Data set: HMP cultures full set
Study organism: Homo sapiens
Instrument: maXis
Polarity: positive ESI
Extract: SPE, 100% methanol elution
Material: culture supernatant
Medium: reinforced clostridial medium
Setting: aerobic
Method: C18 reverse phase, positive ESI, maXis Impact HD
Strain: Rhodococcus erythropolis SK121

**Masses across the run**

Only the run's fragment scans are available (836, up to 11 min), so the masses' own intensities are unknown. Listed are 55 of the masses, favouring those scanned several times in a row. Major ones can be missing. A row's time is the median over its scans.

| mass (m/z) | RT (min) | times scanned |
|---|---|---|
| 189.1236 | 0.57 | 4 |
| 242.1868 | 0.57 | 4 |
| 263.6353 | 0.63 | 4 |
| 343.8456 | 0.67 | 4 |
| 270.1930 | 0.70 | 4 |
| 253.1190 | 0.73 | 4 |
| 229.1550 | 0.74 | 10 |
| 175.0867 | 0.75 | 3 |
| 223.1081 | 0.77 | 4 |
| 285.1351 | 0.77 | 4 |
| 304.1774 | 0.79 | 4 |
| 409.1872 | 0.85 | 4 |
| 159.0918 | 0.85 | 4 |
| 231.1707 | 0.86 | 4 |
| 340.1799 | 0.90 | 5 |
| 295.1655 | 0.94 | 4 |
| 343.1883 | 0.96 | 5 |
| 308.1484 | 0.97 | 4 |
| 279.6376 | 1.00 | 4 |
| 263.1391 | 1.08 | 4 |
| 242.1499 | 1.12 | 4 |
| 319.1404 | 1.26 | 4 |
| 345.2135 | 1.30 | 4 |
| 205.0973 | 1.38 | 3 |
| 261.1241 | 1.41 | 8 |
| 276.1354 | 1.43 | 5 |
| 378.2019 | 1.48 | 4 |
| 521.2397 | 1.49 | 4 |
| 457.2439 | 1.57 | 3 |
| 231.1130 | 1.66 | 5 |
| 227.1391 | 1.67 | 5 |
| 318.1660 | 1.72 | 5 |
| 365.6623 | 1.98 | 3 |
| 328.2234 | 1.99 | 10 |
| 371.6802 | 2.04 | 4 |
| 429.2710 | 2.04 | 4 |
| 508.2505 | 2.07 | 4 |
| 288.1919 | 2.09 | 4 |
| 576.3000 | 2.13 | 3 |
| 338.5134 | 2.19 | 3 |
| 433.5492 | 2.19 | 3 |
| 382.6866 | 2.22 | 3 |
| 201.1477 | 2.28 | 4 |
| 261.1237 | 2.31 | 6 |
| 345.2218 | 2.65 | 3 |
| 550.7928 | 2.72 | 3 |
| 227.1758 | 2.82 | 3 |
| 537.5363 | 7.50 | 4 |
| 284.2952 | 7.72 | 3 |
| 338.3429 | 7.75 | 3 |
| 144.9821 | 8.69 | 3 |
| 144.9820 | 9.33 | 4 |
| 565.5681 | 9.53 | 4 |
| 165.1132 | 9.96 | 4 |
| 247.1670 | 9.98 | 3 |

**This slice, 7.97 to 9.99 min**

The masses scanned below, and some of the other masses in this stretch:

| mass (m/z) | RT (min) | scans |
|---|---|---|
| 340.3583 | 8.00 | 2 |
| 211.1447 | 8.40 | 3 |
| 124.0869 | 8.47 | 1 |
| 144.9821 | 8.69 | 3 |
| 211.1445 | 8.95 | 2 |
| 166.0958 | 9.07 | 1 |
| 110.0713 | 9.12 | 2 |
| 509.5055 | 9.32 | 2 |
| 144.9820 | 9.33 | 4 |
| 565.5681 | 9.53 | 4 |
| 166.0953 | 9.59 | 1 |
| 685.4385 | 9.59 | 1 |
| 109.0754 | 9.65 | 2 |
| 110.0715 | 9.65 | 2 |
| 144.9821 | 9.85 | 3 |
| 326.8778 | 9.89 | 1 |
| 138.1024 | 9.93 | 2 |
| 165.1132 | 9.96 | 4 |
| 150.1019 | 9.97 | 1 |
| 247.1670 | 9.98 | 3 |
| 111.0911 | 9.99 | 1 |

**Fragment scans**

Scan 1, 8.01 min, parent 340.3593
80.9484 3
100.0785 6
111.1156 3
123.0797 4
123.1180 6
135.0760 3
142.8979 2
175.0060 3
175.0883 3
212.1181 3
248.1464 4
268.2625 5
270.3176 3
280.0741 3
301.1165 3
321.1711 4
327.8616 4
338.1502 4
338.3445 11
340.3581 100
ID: Best ion formula, uncertain: C22H46NO+. This scan alone may not settle the call.

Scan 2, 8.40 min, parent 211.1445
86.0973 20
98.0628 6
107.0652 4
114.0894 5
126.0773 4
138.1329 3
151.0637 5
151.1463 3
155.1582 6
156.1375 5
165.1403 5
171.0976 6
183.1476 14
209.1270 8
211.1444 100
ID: Tentatively Cyclo(proline-leucine), CC(C)CC1NC(=O)C2CCCN2C1=O or a related isomer (C11H18N2O2, [M+H]+).

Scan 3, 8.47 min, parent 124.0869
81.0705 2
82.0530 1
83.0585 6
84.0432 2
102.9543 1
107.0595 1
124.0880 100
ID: Ion formula C6H10N3+; adduct and structure open. This scan alone may not settle the call.

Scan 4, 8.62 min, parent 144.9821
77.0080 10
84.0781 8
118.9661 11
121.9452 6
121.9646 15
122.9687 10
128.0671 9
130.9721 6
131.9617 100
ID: Best ion formula, uncertain: C2H7ClO3P+. This scan alone may not settle the call. Some main peaks are unassigned, so the spectrum may be mixed.

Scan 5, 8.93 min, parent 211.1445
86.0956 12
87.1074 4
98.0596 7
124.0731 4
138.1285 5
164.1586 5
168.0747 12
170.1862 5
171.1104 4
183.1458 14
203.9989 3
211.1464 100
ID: Fragments with one fitting formula: 138.1285 C9H16N+, 86.0956 C5H12N+. Often a marker: 86.0956 (leucine or isoleucine immonium); isomers are possible.

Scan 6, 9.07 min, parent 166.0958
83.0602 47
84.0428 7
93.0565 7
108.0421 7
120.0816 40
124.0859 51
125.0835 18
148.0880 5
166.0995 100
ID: Precursor loses C2H2O to 124.0859. Fragments with one fitting formula: 83.0602 C4H7N2+.

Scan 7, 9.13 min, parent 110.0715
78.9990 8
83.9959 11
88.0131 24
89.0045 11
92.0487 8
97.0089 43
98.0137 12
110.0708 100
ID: Ion formula C5H8N3+; adduct and structure open. This scan alone may not settle the call.

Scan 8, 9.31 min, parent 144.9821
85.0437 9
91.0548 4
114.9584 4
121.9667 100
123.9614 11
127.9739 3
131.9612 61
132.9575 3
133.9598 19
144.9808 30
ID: Likely inorganic or metal-containing ion.

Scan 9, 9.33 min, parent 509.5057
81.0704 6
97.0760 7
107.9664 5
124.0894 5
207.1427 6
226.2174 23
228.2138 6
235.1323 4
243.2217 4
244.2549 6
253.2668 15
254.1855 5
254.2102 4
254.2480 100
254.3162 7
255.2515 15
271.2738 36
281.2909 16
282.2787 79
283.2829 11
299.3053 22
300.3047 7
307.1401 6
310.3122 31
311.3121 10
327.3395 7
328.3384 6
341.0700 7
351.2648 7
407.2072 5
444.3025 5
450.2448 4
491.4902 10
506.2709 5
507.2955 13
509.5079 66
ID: C32H65N2O2+; most likely C32H64N2O2 as [M+H]+. No structure assigned. Class: Fatty Acyls.
Fragment ions: m/z 81.0704 C6H9+; m/z 97.0760 C5H9N2+; m/z 226.2174 C14H28NO+; m/z 254.2102 C15H28NO2+; m/z 254.2480 C16H32NO+; m/z 271.2738 C16H35N2O+; m/z 282.2787 C18H36NO+; m/z 299.3053 C18H39N2O+; m/z 310.3122 C20H40NO+ (C12H25NO lost); m/z 327.3395 C20H43N2O+ (C12H22O lost); m/z 491.4902 C32H63N2O+ (H2O lost); m/z 509.5079 C32H65N2O2+ precursor
Ranked candidates for C32H64N2O2 [M+H]+: N-[2-(tetradecanoylamino)ethyl]hexadecanamide, CCCCCCCCCCCCCCCC(=O)NCCNC(=O)CCCCCCCCCCCCC (50%); none of these (50%)

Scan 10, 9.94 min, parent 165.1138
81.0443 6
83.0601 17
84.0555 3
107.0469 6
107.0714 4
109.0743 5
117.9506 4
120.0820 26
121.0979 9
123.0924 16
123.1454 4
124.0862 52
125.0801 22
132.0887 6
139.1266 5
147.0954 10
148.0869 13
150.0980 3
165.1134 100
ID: Ion formula C8H13N4+; adduct and structure open.
Fragment ions: m/z 81.0443 C4H5N2+ (C4H8N2 lost); m/z 83.0601 C4H7N2+ (C4H6N2 lost); m/z 84.0555 C3H6N3+ (C5H7N lost); m/z 107.0469 C5H5N3+•; m/z 123.0924 C7H11N2+ (CH2N2 lost); m/z 124.0862 C6H10N3+ (C2H3N lost); m/z 148.0869 C8H10N3+ (NH3 lost); m/z 165.1134 C8H13N4+ precursor

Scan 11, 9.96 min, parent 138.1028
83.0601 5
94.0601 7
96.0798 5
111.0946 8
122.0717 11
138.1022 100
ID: C7H12N3+; most likely C7H11N3 as [M+H]+. No structure assigned.
Fragment ions: m/z 83.0601 C4H7N2+ (C3H5N lost); m/z 96.0798 C6H10N+ (CH2N2 lost); m/z 122.0717 C6H8N3+ (CH4 lost); m/z 138.1022 C7H12N3+ precursor
Ranked candidates for C7H11N3 [M+H]+: 4-propan-2-ylpyrimidin-2-amine, CC(C)c1ccnc(N)n1 (7%); 5-ethyl-6-methylpyrimidin-4-amine, CCc1c(C)ncnc1N (4%); 5-ethyl-1-methylpyrimidin-2-imine, CCc1cnc(=N)n(C)c1 (3%); none of these (86%)

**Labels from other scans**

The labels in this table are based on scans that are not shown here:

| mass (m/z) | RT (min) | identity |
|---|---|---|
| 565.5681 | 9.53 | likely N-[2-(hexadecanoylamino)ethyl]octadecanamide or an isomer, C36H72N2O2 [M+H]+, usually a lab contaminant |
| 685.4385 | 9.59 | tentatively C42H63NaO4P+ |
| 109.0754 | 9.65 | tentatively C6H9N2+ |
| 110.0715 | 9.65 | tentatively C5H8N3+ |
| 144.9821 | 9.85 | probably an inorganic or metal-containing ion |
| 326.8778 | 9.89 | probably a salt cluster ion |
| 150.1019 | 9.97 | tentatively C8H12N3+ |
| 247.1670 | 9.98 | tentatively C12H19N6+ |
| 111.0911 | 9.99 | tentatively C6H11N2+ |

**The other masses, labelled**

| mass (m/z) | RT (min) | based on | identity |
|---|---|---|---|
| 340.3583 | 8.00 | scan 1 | tentatively C22H46NO+ |
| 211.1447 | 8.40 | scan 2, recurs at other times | tentatively Cyclo(proline-leucine) or an isomer, C11H18N2O2 [M+H]+ (perhaps background, or a peak's tail) |
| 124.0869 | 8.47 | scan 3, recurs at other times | probably C6H10N3+ (perhaps background, or a peak's tail) |
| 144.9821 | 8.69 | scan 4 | tentatively C2H7ClO3P+ (the spectrum may be mixed) |
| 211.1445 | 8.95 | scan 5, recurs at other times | not assigned (perhaps background, or a peak's tail) |
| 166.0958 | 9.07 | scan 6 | not assigned |
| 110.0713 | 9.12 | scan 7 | probably C5H8N3+ |
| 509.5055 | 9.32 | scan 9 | probably C32H64N2O2 [M+H]+ |
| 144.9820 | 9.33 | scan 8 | probably an inorganic or metal-containing ion |
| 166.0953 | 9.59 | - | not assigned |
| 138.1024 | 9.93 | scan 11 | probably C7H11N3 [M+H]+ |
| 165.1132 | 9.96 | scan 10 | C8H13N4+ |